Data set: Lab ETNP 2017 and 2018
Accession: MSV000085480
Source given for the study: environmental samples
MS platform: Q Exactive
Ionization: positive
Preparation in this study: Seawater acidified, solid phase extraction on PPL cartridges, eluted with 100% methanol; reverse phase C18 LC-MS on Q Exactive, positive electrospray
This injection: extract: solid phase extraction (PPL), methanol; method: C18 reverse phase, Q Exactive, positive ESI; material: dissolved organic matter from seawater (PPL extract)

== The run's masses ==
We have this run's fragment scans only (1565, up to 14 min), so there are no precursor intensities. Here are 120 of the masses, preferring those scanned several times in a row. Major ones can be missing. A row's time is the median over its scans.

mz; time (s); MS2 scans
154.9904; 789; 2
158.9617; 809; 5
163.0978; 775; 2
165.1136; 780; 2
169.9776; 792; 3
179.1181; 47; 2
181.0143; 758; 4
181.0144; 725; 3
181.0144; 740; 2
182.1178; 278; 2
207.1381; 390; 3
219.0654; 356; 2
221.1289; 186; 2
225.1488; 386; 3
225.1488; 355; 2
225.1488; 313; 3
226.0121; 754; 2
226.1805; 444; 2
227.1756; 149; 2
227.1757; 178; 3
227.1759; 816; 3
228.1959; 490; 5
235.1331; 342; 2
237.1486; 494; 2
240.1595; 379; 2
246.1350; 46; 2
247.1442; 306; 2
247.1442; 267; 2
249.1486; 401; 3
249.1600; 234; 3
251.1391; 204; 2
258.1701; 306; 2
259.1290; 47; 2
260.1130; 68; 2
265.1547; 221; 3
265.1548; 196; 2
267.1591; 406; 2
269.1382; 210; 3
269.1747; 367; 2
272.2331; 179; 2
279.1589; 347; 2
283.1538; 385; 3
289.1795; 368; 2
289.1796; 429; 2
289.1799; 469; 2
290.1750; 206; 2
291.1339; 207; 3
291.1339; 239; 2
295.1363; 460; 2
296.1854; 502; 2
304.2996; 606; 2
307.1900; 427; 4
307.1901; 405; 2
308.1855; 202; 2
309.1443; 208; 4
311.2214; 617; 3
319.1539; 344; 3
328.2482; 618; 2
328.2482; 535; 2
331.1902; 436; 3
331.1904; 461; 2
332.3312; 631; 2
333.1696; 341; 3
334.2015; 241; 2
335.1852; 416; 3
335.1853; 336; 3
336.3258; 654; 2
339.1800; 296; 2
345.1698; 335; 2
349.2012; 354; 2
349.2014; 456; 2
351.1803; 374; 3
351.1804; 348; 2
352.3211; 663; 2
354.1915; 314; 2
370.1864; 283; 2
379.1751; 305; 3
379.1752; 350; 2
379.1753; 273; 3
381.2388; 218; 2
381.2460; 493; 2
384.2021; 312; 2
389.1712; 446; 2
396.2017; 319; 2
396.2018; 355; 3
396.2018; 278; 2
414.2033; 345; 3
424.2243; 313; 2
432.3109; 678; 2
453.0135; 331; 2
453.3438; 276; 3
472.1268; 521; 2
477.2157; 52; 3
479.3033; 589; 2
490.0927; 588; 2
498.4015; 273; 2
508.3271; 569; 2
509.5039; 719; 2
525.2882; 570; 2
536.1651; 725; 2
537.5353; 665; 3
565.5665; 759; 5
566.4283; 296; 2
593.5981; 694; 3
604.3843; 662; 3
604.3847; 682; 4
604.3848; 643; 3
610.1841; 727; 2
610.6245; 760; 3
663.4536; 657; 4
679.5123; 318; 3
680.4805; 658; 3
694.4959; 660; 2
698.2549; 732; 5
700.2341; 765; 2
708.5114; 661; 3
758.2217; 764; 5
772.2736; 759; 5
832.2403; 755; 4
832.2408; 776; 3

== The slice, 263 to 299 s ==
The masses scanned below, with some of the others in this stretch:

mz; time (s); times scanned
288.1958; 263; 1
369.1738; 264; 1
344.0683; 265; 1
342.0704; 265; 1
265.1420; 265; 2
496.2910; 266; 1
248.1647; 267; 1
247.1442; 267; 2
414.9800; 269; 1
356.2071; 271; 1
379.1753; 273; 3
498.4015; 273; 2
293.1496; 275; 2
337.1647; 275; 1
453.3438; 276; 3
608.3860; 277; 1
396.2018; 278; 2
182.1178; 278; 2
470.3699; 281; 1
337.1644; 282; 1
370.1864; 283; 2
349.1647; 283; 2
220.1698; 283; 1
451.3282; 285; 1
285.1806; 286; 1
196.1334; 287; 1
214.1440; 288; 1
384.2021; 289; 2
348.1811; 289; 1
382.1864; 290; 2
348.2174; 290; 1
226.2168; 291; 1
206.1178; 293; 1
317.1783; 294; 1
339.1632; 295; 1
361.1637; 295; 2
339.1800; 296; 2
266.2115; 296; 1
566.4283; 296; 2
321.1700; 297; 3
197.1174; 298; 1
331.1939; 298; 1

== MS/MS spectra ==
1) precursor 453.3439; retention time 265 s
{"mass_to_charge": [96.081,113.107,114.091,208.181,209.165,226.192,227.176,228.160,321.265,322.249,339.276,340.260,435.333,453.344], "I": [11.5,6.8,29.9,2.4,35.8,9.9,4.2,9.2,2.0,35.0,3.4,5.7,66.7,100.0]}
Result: Composition C24H45N4O4+; not identified further.
Peak formulas, by exact mass:
453.344 = precursor
435.333 = C24H43N4O3+
340.260 = C18H34N3O3+
339.276 = C18H35N4O2+
322.249 = C18H32N3O2+
228.160 = C12H22NO3+
227.176 = C12H23N2O2+
226.192 = C12H24N3O+
209.165 = C12H21N2O+
114.091 = C6H12NO+
113.107 = C6H13N2+
96.081 = C6H10N+

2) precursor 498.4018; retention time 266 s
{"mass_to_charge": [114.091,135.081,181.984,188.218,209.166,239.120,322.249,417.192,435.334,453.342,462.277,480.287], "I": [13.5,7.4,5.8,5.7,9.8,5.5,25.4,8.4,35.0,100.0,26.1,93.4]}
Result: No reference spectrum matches. No formula scored well. Small ions: 135.081 C9H11O+, 114.091 C6H12NO+.

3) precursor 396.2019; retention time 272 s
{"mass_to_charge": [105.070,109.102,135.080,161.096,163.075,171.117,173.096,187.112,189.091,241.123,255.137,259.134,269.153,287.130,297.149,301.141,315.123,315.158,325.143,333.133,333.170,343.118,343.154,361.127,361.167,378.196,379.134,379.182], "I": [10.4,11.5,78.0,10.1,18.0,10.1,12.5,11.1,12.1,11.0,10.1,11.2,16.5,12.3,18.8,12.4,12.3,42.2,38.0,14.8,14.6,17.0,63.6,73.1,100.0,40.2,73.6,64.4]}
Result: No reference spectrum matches. No formula scored well. Small ions: 161.096 C11H13O+, 135.080 C9H11O+, 105.070 C8H9+.

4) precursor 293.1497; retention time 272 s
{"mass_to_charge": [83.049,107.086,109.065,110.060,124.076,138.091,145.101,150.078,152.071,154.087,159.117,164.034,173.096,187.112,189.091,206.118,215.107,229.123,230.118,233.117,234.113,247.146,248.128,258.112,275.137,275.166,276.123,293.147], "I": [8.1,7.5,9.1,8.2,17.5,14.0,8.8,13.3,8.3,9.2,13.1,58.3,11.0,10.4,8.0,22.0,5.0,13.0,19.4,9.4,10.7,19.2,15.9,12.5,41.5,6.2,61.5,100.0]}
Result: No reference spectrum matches. No formula scored well. Neutral losses: NH3 to 276.123, H2O + NH3 to 258.112, CH3NO to 248.128. Small ions: 159.117 C12H15+, 154.087 C8H12NO2+, 152.071 C8H10NO2+, 150.078 C6H8N5+, 145.101 C11H13+, 138.091 C8H12NO+, 124.076 C7H10NO+, 110.060 C6H8NO+, 109.065 C7H9O+, 107.086 C8H11+, 83.049 C5H7O+.

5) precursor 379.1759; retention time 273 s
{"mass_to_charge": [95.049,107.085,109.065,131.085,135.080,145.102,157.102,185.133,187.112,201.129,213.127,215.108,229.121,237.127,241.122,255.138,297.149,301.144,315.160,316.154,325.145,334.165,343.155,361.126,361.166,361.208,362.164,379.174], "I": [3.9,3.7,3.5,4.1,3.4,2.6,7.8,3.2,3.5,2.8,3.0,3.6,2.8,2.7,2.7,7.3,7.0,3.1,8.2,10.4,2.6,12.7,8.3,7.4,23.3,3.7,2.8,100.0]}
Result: C20H27O7+; most likely C20H26O7 as [M+H]+. No structure assigned.
Peak formulas, by exact mass:
379.174 = precursor
343.155 = C20H23O5+
315.160 = C19H23O4+
301.144 = C18H21O4+
297.149 = C19H21O3+
255.138 = C17H19O2+
241.122 = C16H17O2+
237.127 = C17H17O+
215.108 = C14H15O2+
213.127 = C15H17O+
187.112 = C13H15O+
185.133 = C14H17+
157.102 = C12H13+
145.102 = C11H13+
135.080 = C9H11O+
131.085 = C10H11+
109.065 = C7H9O+
107.085 = C8H11+
95.049 = C6H7O+

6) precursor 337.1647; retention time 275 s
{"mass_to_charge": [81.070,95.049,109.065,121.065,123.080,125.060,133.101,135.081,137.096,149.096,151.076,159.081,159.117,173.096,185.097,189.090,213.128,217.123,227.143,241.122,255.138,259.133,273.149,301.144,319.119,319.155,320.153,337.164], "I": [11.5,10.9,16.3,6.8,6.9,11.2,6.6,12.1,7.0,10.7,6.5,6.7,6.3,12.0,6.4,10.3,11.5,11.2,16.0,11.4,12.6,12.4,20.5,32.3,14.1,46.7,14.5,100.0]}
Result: C18H25O6+; most likely C18H24O6 as [M+H]+. No structure assigned.
Peak formulas, by exact mass:
337.164 = precursor
301.144 = C18H21O4+
273.149 = C17H21O3+
259.133 = C16H19O3+
255.138 = C17H19O2+
241.122 = C16H17O2+
227.143 = C16H19O+
213.128 = C15H17O+
189.090 = C12H13O2+
185.097 = C13H13O+
173.096 = C12H13O+
159.117 = C12H15+
159.081 = C11H11O+
151.076 = C9H11O2+
149.096 = C10H13O+
137.096 = C9H13O+
135.081 = C9H11O+
133.101 = C10H13+
125.060 = C7H9O2+
123.080 = C8H11O+
121.065 = C8H9O+
109.065 = C7H9O+
95.049 = C6H7O+
81.070 = C6H9+

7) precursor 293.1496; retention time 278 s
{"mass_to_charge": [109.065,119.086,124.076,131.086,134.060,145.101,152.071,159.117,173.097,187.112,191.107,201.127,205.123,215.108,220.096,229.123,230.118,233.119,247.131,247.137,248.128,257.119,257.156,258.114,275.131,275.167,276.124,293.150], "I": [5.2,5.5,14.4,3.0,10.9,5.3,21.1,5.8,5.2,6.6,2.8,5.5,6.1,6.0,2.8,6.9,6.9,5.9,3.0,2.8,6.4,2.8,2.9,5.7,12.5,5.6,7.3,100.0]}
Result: C15H21N2O4+; most likely C15H20N2O4 as [M+H]+. No structure assigned.
Chance of each structure for C15H20N2O4 [M+H]+:
Bripiodionen, CC(C)C1OC(=C2C(=O)C(CC(N)=O)N=C2O)C=CC1C 0.16
something else 0.84
Peak formulas, by exact mass:
293.150 = precursor
276.124 = C15H18NO4+
248.128 = C14H18NO3+
230.118 = C14H16NO2+
220.096 = C12H14NO3+
205.123 = C13H17O2+
201.127 = C14H17O+
191.107 = C12H15O2+
187.112 = C13H15O+
173.097 = C12H13O+
159.117 = C12H15+
152.071 = C8H10NO2+
145.101 = C11H13+
134.060 = C8H8NO+
131.086 = C10H11+
124.076 = C7H10NO+
119.086 = C9H11+
109.065 = C7H9O+

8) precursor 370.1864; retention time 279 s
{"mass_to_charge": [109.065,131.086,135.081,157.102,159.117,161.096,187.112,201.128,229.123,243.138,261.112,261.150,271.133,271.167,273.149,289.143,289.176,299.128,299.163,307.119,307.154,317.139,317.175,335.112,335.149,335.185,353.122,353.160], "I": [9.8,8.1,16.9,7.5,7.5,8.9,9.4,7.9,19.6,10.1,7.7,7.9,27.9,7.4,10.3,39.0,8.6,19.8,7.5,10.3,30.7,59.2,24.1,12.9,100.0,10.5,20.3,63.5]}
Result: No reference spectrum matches. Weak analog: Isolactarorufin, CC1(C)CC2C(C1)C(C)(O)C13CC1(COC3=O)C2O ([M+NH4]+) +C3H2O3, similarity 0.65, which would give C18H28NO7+. Candidate ion formulas, none certain: C18H28NO7+ 0.88. If right, neutral C18H24O7, [M+NH4]+. Assuming C18H28NO7+: peaks explained: 353.160 C18H25O7+, 335.149 C18H23O6+, 317.139 C18H21O5+, 307.154 C17H23O5+, 299.128 C18H19O4+, 289.143 C17H21O4+, 273.149 C17H21O3+, 271.133 C17H19O3+, 261.112 C15H17O4+, 243.138 C16H19O2+, 229.123 C15H17O2+, 201.128 C14H17O+, 187.112 C13H15O+, 161.096 C11H13O+, 159.117 C12H15+, 157.102 C12H13+, 135.081 C9H11O+, 131.086 C10H11+, 109.065 C7H9O+. Neutral losses: NH3 to 353.160, H2O + NH3 to 335.149.

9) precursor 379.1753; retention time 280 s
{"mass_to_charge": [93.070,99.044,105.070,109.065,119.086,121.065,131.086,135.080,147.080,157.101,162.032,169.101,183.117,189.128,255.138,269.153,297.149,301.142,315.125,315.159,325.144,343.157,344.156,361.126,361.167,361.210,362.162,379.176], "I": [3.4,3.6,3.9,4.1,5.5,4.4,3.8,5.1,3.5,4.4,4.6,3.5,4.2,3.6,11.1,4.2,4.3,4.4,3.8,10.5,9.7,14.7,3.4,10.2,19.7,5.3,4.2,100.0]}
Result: Composition C20H27O7+; not identified further.
Chance of each structure for C20H26O7 [M+H]+:
Abybetaomicin O, CC1CC(C)C(O)=C2C(=O)OC34CC(CO)C5(C)OC23C(CC4C5O)C1=O 0.09
Homoabyssomicin A, CC1CC23OC(=O)C4C5(O)OC(C)(CC5C)C(=O)C5CC2C(O)C1(C)OC543 0.06
Abyssomicin M, CC1CC(C)C(O)=C2C(=O)OC34CC(C)(O)C5(C)OC23C(CC4C5O)C1=O 0.04
something else 0.81
Peak formulas, by exact mass:
379.176 = precursor
325.144 = C20H21O4+
315.159 = C19H23O4+
297.149 = C19H21O3+
269.153 = C18H21O2+
255.138 = C17H19O2+
189.128 = C13H17O+
183.117 = C14H15+
169.101 = C13H13+
162.032 = C9H6O3+•
157.101 = C12H13+
147.080 = C10H11O+
135.080 = C9H11O+
131.086 = C10H11+
121.065 = C8H9O+
119.086 = C9H11+
109.065 = C7H9O+
105.070 = C8H9+
99.044 = C5H7O2+
93.070 = C7H9+

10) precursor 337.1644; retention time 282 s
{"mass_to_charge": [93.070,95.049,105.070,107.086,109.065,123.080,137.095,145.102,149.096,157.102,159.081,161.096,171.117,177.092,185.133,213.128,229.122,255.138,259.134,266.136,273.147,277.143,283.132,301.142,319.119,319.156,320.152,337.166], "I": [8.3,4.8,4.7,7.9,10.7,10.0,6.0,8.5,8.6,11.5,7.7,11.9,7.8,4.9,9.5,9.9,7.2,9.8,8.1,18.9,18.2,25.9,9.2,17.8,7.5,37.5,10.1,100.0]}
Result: C18H25O6+; most likely C18H24O6 as [M+H]+. No structure assigned. This scan alone may not settle the call.
Peak formulas, by exact mass:
337.166 = precursor
283.132 = C18H19O3+
277.143 = C16H21O4+
255.138 = C17H19O2+
229.122 = C15H17O2+
213.128 = C15H17O+
185.133 = C14H17+
177.092 = C11H13O2+
171.117 = C13H15+
161.096 = C11H13O+
159.081 = C11H11O+
157.102 = C12H13+
149.096 = C10H13O+
145.102 = C11H13+
137.095 = C9H13O+
123.080 = C8H11O+
109.065 = C7H9O+
107.086 = C8H11+
105.070 = C8H9+
95.049 = C6H7O+
93.070 = C7H9+

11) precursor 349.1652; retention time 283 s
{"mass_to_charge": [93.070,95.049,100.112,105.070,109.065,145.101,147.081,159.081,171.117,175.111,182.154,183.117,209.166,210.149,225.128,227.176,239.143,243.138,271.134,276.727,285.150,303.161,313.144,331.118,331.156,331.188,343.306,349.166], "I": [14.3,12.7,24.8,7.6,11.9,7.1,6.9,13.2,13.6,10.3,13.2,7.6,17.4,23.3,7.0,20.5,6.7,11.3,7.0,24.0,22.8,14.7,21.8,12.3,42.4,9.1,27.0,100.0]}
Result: Ion formula probably C19H25O6+. This scan alone may not settle the call.

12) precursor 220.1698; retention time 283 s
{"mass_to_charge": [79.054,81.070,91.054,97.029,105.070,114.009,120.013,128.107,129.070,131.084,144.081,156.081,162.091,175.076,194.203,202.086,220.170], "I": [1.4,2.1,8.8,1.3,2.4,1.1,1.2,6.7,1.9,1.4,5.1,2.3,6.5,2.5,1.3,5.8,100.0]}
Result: C14H22NO+; most likely C14H21NO as [M+H]+. No structure assigned.
Chance of each structure for C14H21NO [M+H]+:
Zylofuramine, CCNC(Cc1ccccc1)C1CCCO1 0.30
something else 0.70
Peak formulas, by exact mass:
220.170 = precursor
162.091 = C10H12NO+
128.107 = C7H14NO+
105.070 = C8H9+
91.054 = C7H7+
81.070 = C6H9+
79.054 = C6H7+

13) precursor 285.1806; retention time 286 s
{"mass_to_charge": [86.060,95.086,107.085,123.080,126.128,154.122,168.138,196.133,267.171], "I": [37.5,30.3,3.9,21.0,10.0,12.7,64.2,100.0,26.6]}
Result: C14H25N2O4+; most likely C14H24N2O4 as [M+H]+. No structure assigned. Class: Carboxylic acids and derivatives.
Peak formulas, by exact mass:
267.171 = C14H23N2O3+
196.133 = C11H18NO2+
168.138 = C10H18NO+
154.122 = C9H16NO+
126.128 = C8H16N+
123.080 = C8H11O+
95.086 = C7H11+
86.060 = C4H8NO+

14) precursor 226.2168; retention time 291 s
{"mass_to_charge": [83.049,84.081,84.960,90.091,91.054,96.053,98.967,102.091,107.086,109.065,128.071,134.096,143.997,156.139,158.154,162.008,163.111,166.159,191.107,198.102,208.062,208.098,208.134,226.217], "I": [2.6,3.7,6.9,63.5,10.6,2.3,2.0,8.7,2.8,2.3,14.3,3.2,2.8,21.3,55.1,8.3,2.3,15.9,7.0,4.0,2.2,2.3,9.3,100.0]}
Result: Composition C14H28NO+; not identified further.
Peak formulas, by exact mass:
226.217 = precursor
166.159 = C11H20N+
158.154 = C9H20NO+
156.139 = C9H18NO+
107.086 = C8H11+
102.091 = C5H12NO+
91.054 = C7H7+
90.091 = C4H12NO+
84.081 = C5H10N+
83.049 = C5H7O+

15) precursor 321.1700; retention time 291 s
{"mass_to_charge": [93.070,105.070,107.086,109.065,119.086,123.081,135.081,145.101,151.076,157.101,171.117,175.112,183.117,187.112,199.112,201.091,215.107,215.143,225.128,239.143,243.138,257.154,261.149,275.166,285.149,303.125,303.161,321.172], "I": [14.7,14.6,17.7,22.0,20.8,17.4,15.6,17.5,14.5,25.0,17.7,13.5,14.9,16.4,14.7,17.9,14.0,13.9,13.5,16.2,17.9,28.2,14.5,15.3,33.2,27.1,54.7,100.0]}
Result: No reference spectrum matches. No formula scored well. Neutral losses: 2 H2O to 285.149, C2H4O2 to 261.149, CH2O2 + H2O to 257.154, C6H10O4 to 175.112. Small ions: 171.117 C13H15+, 157.101 C12H13+, 151.076 C9H11O2+, 145.101 C11H13+, 135.081 C9H11O+, 123.081 C8H11O+, 119.086 C9H11+, 109.065 C7H9O+, 107.086 C8H11+, 105.070 C8H9+, 93.070 C7H9+.

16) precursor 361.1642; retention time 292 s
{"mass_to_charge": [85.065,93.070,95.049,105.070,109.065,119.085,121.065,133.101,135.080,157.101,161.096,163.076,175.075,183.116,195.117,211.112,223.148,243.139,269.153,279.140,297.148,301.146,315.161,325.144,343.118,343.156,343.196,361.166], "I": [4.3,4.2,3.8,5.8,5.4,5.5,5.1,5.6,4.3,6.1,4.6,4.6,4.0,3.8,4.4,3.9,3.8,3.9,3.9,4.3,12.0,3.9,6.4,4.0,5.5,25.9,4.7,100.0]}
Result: Ion formula probably C20H25O6+.
Peak formulas, by exact mass:
361.166 = precursor
325.144 = C20H21O4+
297.148 = C19H21O3+
269.153 = C18H21O2+
223.148 = C17H19+
211.112 = C15H15O+
195.117 = C15H15+
183.116 = C14H15+
175.075 = C11H11O2+
163.076 = C10H11O2+
161.096 = C11H13O+
157.101 = C12H13+
135.080 = C9H11O+
133.101 = C10H13+
121.065 = C8H9O+
119.085 = C9H11+
109.065 = C7H9O+
105.070 = C8H9+
95.049 = C6H7O+
93.070 = C7H9+
85.065 = C5H9O+

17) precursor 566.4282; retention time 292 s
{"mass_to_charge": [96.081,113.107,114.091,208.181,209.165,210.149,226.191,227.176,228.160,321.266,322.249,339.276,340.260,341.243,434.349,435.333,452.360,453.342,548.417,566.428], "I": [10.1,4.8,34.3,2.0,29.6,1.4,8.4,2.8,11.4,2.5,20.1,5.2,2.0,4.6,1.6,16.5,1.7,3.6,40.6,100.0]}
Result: Tentatively O=C1CCCCCNC(=O)CCCCCNC(=O)CCCCCNC(=O)CCCCCNC(=O)CCCCCN1 (C30H55N5O5, [M+H]+).
Chance of each structure for C30H55N5O5 [M+H]+:
O=C1CCCCCNC(=O)CCCCCNC(=O)CCCCCNC(=O)CCCCCNC(=O)CCCCCN1 0.58
something else 0.42
Peak formulas, by exact mass:
566.428 = precursor
548.417 = C30H54N5O4+
453.342 = C24H45N4O4+
452.360 = C24H46N5O3+
435.333 = C24H43N4O3+
434.349 = C24H44N5O2+
341.243 = C18H33N2O4+
340.260 = C18H34N3O3+
339.276 = C18H35N4O2+
322.249 = C18H32N3O2+
321.266 = C18H33N4O+
228.160 = C12H22NO3+
227.176 = C12H23N2O2+
226.191 = C12H24N3O+
209.165 = C12H21N2O+
208.181 = C12H22N3+
114.091 = C6H12NO+
113.107 = C6H13N2+
96.081 = C6H10N+

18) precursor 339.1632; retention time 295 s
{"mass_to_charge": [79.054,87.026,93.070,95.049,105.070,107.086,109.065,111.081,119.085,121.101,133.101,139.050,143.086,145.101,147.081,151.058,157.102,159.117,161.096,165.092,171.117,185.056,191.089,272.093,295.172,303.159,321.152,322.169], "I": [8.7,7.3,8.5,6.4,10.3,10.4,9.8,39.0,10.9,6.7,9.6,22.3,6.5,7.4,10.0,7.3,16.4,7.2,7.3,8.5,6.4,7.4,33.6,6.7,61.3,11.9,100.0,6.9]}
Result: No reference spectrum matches. Candidate ion formulas, none certain: C18H27O4S+ 0.68. Assuming C18H27O4S+: peaks explained: 321.152 C18H25O3S+, 303.159 C18H23O4+, 295.172 C17H27O2S+, 191.089 C12H15S+, 171.117 C13H15+, 165.092 C10H13O2+, 161.096 C11H13O+, 159.117 C12H15+, 157.102 C12H13+, 151.058 C9H11S+, 147.081 C10H11O+, 145.101 C11H13+, 143.086 C11H11+, 133.101 C10H13+, 121.101 C9H13+, 119.085 C9H11+, 111.081 C7H11O+, 109.065 C7H9O+, 107.086 C8H11+, 105.070 C8H9+, 95.049 C6H7O+, 93.070 C7H9+, 87.026 C4H7S+, 79.054 C6H7+. Neutral losses: H2O to 321.152, CO2 to 295.172.

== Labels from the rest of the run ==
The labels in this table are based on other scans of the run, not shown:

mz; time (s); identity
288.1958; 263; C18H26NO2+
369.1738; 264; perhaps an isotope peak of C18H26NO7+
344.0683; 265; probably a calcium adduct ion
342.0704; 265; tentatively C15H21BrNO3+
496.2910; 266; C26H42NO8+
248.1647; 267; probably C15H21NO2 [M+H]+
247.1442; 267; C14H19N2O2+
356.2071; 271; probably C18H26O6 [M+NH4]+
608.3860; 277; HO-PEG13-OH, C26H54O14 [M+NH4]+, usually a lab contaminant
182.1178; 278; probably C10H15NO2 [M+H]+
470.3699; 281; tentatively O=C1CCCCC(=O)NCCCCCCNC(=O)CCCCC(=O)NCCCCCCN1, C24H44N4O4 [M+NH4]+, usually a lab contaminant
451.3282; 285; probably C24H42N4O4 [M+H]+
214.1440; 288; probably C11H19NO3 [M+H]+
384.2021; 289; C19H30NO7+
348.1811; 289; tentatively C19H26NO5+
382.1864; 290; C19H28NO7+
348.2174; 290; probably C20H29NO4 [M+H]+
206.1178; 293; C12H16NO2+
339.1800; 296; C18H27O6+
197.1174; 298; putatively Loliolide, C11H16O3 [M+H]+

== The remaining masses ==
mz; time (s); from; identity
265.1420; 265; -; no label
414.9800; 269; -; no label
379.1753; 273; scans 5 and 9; probably C20H26O7 [M+H]+
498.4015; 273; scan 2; no label
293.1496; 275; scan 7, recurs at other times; probably C15H20N2O4 [M+H]+ (perhaps background, or a peak's tail)
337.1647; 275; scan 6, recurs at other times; probably C18H24O6 [M+H]+ (perhaps background, or a peak's tail)
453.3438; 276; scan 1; C24H45N4O4+
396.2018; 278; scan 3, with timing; probably [M+NH4]+ of the molecule that gives 379.1753 (C20H26O7)
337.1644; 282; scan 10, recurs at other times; probably C18H24O6 [M+H]+ (perhaps background, or a peak's tail)
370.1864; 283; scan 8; no label
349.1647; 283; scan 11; tentatively C19H25O6+
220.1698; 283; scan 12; probably C14H21NO [M+H]+
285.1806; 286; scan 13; probably C14H24N2O4 [M+H]+
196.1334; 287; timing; probably [M+H-H2O]+ of the molecule that gives 214.1440 (C11H19NO3)
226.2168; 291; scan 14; C14H28NO+
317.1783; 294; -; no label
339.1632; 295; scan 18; no label
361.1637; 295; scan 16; tentatively C20H25O6+
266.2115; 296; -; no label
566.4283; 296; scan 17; tentatively O=C1CCCCCNC(=O)CCCCCNC(=O)CCCCCNC(=O)CCCCCNC(=O)CCCCCN1, C30H55N5O5 [M+H]+, usually a lab contaminant
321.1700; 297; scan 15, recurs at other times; no label (perhaps background, or a peak's tail)
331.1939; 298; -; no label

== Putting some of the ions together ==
- At 273 s, 2 masses probably come from one molecule, C20H26O7: 379.1753 [M+H]+ and 396.2018 [M+NH4]+.
- At 288 s, 2 masses probably come from one molecule, C11H19NO3: 214.1440 [M+H]+ and 196.1334 [M+H-H2O]+.